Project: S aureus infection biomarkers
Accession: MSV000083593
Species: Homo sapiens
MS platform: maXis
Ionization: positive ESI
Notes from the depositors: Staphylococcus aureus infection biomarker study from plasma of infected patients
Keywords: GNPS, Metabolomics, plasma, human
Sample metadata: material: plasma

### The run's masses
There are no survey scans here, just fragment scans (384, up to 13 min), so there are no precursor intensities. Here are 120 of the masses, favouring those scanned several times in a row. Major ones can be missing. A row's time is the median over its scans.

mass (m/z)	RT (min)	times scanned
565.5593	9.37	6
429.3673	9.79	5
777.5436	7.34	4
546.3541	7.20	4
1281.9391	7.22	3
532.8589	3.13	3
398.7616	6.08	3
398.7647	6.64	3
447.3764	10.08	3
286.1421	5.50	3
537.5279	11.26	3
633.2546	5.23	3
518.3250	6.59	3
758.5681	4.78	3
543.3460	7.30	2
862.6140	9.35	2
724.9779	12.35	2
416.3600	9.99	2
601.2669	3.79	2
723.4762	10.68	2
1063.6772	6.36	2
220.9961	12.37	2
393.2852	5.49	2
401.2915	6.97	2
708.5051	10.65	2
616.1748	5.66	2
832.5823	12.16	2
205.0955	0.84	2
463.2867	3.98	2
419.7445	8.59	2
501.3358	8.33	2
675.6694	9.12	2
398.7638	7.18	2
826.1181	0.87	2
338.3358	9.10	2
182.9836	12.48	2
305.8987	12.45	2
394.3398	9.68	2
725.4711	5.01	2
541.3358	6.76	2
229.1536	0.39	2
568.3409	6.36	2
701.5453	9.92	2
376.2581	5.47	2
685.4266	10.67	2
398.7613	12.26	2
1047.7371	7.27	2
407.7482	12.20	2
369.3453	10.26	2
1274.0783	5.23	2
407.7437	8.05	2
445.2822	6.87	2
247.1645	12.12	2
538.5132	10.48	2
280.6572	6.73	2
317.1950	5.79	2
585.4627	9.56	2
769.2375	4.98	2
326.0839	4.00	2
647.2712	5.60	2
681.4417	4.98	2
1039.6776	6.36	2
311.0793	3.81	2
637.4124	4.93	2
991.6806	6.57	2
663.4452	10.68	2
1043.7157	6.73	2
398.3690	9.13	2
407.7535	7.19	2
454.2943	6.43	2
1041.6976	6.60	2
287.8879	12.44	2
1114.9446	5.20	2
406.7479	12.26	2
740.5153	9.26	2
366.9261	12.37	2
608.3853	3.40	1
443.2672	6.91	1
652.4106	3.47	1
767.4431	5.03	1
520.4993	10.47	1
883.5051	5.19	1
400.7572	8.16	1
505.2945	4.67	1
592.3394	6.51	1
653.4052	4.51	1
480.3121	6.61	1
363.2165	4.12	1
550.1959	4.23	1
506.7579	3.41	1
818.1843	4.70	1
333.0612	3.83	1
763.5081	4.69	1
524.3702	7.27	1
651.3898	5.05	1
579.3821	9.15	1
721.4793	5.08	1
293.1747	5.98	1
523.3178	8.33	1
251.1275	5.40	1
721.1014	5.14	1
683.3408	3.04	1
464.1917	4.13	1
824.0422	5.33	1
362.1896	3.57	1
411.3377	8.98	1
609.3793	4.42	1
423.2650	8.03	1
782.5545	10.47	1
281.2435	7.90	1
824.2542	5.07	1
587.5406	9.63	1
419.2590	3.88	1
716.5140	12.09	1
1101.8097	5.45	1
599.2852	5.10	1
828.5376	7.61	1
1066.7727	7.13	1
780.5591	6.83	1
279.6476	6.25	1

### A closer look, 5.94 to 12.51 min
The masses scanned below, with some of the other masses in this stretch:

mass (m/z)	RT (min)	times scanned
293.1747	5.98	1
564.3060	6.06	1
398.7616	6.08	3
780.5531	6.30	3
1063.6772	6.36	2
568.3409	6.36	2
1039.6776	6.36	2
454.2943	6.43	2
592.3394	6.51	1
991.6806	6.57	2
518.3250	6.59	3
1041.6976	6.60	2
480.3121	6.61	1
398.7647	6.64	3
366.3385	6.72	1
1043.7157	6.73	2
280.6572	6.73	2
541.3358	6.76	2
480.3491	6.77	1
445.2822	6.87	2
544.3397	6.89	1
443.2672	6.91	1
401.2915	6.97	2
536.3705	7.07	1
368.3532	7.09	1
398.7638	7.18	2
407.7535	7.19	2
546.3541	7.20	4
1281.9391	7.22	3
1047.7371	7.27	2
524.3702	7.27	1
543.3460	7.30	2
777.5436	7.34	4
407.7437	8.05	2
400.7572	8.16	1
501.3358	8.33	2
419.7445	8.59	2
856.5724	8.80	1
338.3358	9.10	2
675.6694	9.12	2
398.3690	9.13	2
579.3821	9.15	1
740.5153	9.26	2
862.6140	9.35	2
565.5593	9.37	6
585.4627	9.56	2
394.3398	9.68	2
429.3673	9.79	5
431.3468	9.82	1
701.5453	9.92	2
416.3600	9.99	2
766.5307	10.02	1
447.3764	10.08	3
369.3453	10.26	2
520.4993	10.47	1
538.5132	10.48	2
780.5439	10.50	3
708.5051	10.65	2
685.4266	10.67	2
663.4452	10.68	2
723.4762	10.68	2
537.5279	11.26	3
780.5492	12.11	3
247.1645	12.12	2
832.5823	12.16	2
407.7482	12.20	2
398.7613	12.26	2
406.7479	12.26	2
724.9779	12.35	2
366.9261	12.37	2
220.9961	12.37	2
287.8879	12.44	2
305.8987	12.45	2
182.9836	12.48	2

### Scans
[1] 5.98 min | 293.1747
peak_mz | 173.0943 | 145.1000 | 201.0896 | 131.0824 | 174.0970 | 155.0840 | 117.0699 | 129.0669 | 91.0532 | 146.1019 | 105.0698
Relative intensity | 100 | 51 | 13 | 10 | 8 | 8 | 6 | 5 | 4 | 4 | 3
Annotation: Likely formula C17H24O4 ([M+H]+, ion C17H25O4+).
Chance of each structure for C17H24O4 [M+H]+: diethyl 2-benzylhexanedioate, CCOC(=O)CCCC(Cc1ccccc1)C(=O)OCC, p=0.07; diethyl 2-ethyl-2-(2-phenylethyl)propanedioate, CCOC(=O)C(CC)(CCc1ccccc1)C(=O)OCC, p=0.04; none of these, p=0.89
Annotated peaks: 173.0943 = C12H13O+; 155.0840 = C12H11+; 145.1000 = C11H13+; 117.0699 = C9H9+

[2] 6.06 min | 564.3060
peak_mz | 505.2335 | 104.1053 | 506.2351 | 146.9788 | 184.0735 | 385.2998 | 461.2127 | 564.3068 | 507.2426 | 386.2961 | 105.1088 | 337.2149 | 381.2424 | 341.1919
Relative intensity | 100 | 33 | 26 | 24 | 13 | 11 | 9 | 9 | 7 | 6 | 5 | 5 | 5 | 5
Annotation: Likely the lipid LPC 20:5 (C28H48NO7P, [M+Na]+).
Annotated peaks: 564.3068 = precursor; 507.2426 = C25H41NaO7P+; 505.2335 = C25H39NaO7P+; 381.2424 = C25H33O3+; 104.1053 = C5H14NO+

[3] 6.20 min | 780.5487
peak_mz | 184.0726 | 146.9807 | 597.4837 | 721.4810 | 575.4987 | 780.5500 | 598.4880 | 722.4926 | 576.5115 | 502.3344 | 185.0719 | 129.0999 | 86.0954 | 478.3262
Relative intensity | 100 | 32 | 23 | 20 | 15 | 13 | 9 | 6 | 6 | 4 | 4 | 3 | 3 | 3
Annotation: Ion formula probably C42H80NNaO8P+. Likely class: Glycerophospholipids.
Annotated peaks: 780.5500 = precursor; 721.4810 = C39H71NaO8P+; 146.9807 = C2H5NaO4P+

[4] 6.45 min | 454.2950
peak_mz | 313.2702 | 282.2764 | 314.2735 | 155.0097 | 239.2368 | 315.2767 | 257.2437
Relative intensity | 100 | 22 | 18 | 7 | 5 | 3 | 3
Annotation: Likely the lipid LPE 16:0 (C21H44NO7P, [M+H]+).
Annotated peaks: 313.2702 = C19H37O3+; 282.2764 = C18H36NO+; 239.2368 = C16H31O+; 155.0097 = C3H8O5P+

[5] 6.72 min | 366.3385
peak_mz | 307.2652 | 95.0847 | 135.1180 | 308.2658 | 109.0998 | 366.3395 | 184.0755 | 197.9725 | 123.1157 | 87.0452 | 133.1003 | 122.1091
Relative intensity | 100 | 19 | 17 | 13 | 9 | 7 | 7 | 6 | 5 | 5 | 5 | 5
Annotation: Composition C23H44NO2+; not identified further. A better scan would help confirm this.

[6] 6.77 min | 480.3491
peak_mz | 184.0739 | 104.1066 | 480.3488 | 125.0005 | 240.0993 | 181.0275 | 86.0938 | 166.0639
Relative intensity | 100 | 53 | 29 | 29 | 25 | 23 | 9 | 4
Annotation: Composition C24H51NO6P+; not identified further.

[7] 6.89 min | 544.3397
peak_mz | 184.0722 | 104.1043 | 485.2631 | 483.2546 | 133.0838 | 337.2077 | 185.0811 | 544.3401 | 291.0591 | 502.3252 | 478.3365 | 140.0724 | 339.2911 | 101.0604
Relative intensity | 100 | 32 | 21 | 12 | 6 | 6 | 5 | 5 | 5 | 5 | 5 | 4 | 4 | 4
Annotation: Ion formula probably C26H52NNaO7P+. Likely class: Glycerophospholipids.
Annotated peaks: 544.3401 = precursor; 485.2631 = C23H43NaO7P+; 185.0811 = C9H13O4+

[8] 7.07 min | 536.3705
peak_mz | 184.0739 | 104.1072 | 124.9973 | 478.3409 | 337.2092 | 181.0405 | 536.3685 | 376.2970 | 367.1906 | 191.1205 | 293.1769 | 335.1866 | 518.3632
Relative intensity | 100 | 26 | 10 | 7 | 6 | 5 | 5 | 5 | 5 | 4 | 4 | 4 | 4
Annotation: Tentatively the lipid LPC 19:1 (C27H54NO7P, [M+H]+).
Annotated peaks: 536.3685 = precursor; 518.3632 = C27H53NO6P+; 376.2970 = C20H43NO3P+; 337.2092 = C16H34O5P+; 124.9973 = C2H6O4P+; 104.1072 = C5H14NO+

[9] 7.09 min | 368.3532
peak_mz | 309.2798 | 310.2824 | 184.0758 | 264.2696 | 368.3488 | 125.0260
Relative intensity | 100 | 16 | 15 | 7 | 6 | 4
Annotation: Likely formula C23H46NO2 ([M]+, ion C23H46NO2+).
Annotated peaks: 368.3488 = precursor; 309.2798 = C20H37O2+; 264.2696 = C18H34N+

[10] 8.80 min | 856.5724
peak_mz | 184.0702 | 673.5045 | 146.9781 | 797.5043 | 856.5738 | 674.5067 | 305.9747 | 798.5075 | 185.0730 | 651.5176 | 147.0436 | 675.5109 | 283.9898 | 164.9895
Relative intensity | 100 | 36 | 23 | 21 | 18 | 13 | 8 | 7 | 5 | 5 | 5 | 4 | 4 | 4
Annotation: Ion formula probably C44H84NNaO11P+.
Annotated peaks: 147.0436 = C9H7O2+

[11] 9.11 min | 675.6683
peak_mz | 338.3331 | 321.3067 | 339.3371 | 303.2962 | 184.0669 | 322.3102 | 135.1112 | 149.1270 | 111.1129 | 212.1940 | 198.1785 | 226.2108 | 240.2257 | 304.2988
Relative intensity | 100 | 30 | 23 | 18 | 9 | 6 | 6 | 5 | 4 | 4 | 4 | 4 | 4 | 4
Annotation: Ion formula probably C44H87N2O2+. Another ion of the same compound would help confirm this. Much of the strong signal is not assigned to this ion.

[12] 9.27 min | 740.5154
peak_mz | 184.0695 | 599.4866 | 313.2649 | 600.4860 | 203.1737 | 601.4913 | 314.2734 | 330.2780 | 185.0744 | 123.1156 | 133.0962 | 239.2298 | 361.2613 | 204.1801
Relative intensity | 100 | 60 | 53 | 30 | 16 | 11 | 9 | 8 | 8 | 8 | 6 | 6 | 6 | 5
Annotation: Ion formula probably C41H75NO8P+. A better scan would help confirm this.

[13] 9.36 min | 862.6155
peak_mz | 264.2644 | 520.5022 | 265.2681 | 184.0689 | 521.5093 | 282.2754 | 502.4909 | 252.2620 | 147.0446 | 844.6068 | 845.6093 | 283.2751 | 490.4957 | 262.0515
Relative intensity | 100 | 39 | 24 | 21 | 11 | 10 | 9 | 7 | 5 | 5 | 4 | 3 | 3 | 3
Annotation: Tentatively the lipid Hex2Cer 34:1;O2 (C46H87NO13, [M+H]+).
Annotated peaks: 844.6068 = C46H86NO12+; 520.5022 = C34H66NO2+; 502.4909 = C34H64NO+; 282.2754 = C18H36NO+; 264.2644 = C18H34N+; 147.0446 = C9H7O2+

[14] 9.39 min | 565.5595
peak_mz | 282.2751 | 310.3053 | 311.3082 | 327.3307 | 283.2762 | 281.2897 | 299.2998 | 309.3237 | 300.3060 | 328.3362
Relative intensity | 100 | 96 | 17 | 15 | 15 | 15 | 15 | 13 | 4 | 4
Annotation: [M+H]+ of C36H72N2O2; probably N-[2-(hexadecanoylamino)ethyl]octadecanamide, CCCCCCCCCCCCCCCCCC(=O)NCCNC(=O)CCCCCCCCCCCCCCC or a near isomer. Likely class: Fatty Acyls.
Annotated peaks: 310.3053 = C20H40NO+; 309.3237 = C20H41N2+; 282.2751 = C18H36NO+

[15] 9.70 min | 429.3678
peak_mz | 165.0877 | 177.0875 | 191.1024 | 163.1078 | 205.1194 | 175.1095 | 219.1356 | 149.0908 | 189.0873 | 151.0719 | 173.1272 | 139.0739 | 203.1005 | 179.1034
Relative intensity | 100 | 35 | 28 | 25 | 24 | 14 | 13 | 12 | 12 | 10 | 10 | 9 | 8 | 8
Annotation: Ion formula probably C29H49O2+. A better scan would help confirm this. Much of the strong signal is not assigned to this ion.

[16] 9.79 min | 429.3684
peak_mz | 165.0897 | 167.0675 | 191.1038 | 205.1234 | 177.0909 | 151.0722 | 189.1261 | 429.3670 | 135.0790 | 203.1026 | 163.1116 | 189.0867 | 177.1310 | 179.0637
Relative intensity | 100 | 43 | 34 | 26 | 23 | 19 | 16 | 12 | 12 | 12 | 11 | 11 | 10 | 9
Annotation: Ion formula probably C29H49O2+.
Annotated peaks: 429.3670 = precursor; 205.1234 = C13H17O2+; 191.1038 = C12H15O2+; 189.1261 = C13H17O+; 177.0909 = C11H13O2+; 165.0897 = C10H13O2+; 163.1116 = C11H15O+; 135.0790 = C9H11O+

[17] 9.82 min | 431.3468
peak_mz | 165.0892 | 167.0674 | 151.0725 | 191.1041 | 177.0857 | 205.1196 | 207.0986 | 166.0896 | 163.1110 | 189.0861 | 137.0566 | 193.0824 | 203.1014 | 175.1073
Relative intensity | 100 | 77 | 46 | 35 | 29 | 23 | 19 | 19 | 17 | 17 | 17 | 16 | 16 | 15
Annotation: Ion formula probably C28H47O3+. A better scan would help confirm this.
Chance of each structure for C28H46O3 [M+H]+: CC1=C(C)C2=C(CCC(C)(CCCC(C)CCCC(C)CCCC(C)C)O2)C(=O)C1=O, p=0.06; CC(=CCC1=C(O)C(C)=C(C)C(=O)C1=O)CCCC(C)CCCC(C)CCCC(C)C, p=0.03; Cc1c(O)cc2c(c1C)OC(C)(CCCC(C)CCCC(C)CCCC(C)C)CC2=O, p=0.03; none of these, p=0.88
Annotated peaks: 207.0986 = C12H15O3+; 205.1196 = C13H17O2+; 193.0824 = C11H13O3+; 191.1041 = C12H15O2+; 167.0674 = C9H11O3+; 165.0892 = C10H13O2+; 163.1110 = C11H15O+; 151.0725 = C9H11O2+

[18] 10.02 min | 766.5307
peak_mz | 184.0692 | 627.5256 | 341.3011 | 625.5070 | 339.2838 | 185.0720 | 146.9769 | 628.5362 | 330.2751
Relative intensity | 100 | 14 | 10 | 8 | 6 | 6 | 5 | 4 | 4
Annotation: Ion formula probably C43H77NO8P+. A better scan would help confirm this.

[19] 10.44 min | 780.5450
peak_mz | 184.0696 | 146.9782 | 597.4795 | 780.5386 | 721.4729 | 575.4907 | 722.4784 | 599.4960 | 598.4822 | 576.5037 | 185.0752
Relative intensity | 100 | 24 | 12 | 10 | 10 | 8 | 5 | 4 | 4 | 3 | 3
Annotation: Ion formula probably C42H80NNaO8P+. Likely class: Glycerophospholipids.
Annotated peaks: 780.5386 = precursor; 721.4729 = C39H71NaO8P+

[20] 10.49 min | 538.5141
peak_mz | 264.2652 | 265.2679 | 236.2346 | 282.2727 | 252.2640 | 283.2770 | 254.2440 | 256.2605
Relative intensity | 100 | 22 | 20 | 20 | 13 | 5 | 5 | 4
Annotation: Tentatively the lipid Cer 34:1;O2 (C34H67NO3, [M+H]+). A better scan would help confirm this.
Annotated peaks: 264.2652 = C18H34N+; 254.2440 = C16H32NO+; 236.2346 = C16H30N+

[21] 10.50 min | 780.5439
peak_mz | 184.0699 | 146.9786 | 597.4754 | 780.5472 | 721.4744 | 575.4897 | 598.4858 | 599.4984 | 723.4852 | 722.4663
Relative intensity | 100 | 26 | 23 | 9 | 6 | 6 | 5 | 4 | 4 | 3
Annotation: Ion formula probably C42H80NNaO8P+. Likely class: Glycerophospholipids.
Annotated peaks: 780.5472 = precursor; 721.4744 = C39H71NaO8P+

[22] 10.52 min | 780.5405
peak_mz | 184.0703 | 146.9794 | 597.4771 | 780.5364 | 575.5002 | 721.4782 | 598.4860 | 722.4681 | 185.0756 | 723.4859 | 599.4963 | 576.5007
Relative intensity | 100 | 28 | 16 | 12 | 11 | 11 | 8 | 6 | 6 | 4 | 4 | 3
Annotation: Ion formula probably C42H80NNaO8P+. Likely class: Glycerophospholipids.
Annotated peaks: 723.4859 = C39H73NaO8P+; 722.4681 = C38H70NNaO8P+; 721.4782 = C39H71NaO8P+

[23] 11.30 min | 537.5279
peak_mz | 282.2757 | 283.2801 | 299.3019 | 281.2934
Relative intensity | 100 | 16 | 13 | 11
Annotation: Tentatively N-[2-(hexadecanoylamino)ethyl]hexadecanamide, CCCCCCCCCCCCCCCC(=O)NCCNC(=O)CCCCCCCCCCCCCCC or a related isomer (C34H68N2O2, [M+H]+). Likely class: Fatty Acyls.
Annotated peaks: 299.3019 = C18H39N2O+; 282.2757 = C18H36NO+; 281.2934 = C18H37N2+

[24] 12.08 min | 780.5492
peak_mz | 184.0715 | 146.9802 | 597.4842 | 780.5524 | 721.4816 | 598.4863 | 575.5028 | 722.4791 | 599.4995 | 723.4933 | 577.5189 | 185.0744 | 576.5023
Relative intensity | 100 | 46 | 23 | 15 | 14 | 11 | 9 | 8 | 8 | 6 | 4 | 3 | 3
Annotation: Ion formula probably C42H80NNaO8P+. Likely class: Glycerophospholipids.
Annotated peaks: 780.5524 = precursor; 723.4933 = C39H73NaO8P+; 721.4816 = C39H71NaO8P+; 146.9802 = C2H5NaO4P+

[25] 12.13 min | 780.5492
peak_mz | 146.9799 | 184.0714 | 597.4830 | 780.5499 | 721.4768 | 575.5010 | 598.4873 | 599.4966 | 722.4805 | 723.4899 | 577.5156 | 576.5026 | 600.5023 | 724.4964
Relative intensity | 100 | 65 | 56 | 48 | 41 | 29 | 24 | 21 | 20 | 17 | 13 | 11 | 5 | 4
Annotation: Likely formula C42H80NO8P ([M+Na]+, ion C42H80NNaO8P+). Likely class: Glycerophospholipids.
Annotated peaks: 780.5499 = precursor; 723.4899 = C39H73NaO8P+; 721.4768 = C39H71NaO8P+; 146.9799 = C2H5NaO4P+

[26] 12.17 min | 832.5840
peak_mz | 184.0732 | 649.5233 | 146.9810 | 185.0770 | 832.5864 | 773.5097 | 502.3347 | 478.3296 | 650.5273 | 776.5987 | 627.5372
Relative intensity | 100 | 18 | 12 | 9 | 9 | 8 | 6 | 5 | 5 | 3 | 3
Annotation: Likely the lipid PC 40:7 (C48H82NO8P, [M+H]+).
Annotated peaks: 832.5864 = precursor; 773.5097 = C45H74O8P+

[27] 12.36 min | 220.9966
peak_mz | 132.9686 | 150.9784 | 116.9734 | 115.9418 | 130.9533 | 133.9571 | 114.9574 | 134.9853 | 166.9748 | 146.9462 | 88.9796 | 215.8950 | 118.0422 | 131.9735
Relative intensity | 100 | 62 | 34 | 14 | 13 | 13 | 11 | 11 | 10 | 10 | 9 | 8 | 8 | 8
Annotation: Reads as inorganic or metal-containing ion.

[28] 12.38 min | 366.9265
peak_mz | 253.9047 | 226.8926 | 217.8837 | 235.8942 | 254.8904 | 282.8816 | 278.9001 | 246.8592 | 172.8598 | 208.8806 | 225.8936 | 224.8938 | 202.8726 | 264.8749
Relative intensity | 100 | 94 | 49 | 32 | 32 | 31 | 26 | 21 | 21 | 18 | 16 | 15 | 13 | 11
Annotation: Reads as inorganic or metal-containing ion.

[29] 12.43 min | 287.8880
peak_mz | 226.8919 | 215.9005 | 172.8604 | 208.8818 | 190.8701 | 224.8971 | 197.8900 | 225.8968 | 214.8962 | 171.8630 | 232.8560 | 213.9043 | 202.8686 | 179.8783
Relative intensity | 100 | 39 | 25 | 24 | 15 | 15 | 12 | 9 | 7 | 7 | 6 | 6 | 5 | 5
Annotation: Reads as inorganic or metal-containing ion.

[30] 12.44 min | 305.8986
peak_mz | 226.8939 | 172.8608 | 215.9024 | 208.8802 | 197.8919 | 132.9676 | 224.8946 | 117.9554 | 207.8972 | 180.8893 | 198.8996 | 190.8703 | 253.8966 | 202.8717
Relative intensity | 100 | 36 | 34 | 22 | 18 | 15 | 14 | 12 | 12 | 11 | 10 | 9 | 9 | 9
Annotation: Reads as inorganic or metal-containing ion.

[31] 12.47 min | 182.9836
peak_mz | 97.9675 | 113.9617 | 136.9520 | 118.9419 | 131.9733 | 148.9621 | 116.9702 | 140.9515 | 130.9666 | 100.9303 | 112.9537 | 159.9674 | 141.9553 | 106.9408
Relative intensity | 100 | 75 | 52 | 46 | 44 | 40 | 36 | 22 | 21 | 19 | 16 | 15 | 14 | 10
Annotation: Reads as inorganic or metal-containing ion.

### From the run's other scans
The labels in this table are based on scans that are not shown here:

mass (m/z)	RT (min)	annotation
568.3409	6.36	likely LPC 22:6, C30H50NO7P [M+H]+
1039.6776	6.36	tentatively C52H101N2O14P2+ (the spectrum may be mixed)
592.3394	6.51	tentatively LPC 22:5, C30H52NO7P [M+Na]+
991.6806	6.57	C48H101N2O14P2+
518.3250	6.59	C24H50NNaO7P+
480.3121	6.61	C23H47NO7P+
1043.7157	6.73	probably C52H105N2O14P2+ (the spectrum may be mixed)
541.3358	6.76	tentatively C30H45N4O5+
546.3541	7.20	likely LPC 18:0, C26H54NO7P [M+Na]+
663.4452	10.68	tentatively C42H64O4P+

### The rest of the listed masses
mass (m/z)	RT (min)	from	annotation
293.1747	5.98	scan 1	probably C17H24O4 [M+H]+
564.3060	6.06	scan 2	likely LPC 20:5, C28H48NO7P [M+Na]+
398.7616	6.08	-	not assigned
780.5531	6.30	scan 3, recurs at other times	tentatively C42H80NNaO8P+ (perhaps background, or a peak's tail)
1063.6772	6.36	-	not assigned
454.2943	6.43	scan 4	likely LPE 16:0, C21H44NO7P [M+H]+
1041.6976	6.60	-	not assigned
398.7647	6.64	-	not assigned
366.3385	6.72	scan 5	probably C23H44NO2+
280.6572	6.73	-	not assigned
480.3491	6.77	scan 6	probably C24H51NO6P+
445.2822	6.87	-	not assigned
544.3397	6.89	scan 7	tentatively C26H52NNaO7P+
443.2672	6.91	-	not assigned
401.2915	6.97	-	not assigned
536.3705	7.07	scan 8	tentatively LPC 19:1, C27H54NO7P [M+H]+
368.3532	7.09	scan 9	probably C23H46NO2 [M]+
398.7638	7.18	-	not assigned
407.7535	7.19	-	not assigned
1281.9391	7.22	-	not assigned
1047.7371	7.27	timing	probably [2M+H]+ of the molecule that gives 546.3541 (likely LPC 18:0)
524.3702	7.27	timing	probably [M+H]+ of the molecule that gives 546.3541 (likely LPC 18:0)
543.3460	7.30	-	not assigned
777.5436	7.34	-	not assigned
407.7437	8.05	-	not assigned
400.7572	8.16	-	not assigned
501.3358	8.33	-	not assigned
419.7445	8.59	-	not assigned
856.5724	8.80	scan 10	tentatively C44H84NNaO11P+
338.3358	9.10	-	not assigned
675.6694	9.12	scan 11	tentatively C44H87N2O2+ (the spectrum may be mixed)
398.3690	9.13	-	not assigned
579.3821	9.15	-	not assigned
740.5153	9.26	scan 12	tentatively C41H75NO8P+
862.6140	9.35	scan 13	tentatively Hex2Cer 34:1;O2, C46H87NO13 [M+H]+
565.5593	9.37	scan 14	likely N-[2-(hexadecanoylamino)ethyl]octadecanamide or an isomer, C36H72N2O2 [M+H]+, usually a lab contaminant
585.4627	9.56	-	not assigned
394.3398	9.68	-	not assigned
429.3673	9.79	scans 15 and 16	tentatively C29H49O2+ (the spectrum may be mixed)
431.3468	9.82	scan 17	tentatively C28H47O3+
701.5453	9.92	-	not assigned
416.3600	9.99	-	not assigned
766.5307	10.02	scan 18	tentatively C43H77NO8P+
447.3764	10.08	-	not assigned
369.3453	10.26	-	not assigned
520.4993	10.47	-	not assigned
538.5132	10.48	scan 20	tentatively Cer 34:1;O2, C34H67NO3 [M+H]+
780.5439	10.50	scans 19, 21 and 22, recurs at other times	tentatively C42H80NNaO8P+ (perhaps background, or a peak's tail)
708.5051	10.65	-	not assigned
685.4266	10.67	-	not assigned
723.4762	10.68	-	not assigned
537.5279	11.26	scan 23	tentatively N-[2-(hexadecanoylamino)ethyl]hexadecanamide or an isomer, C34H68N2O2 [M+H]+, usually a lab contaminant
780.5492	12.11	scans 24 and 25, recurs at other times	probably C42H80NO8P [M+Na]+ (perhaps background, or a peak's tail)
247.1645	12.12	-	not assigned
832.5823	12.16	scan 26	likely PC 40:7, C48H82NO8P [M+H]+
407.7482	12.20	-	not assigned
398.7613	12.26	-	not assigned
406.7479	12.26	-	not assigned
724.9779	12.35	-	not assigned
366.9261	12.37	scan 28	probably an inorganic or metal-containing ion
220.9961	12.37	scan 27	probably an inorganic or metal-containing ion
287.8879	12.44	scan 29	probably an inorganic or metal-containing ion
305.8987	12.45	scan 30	probably an inorganic or metal-containing ion
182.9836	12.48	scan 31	probably an inorganic or metal-containing ion

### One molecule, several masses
- At 7.20 min, 3 masses probably come from one molecule, likely LPC 18:0 (C26H54NO7P): 546.3541 [M+Na]+, 524.3702 [M+H]+ and 1047.7371 [2M+H]+.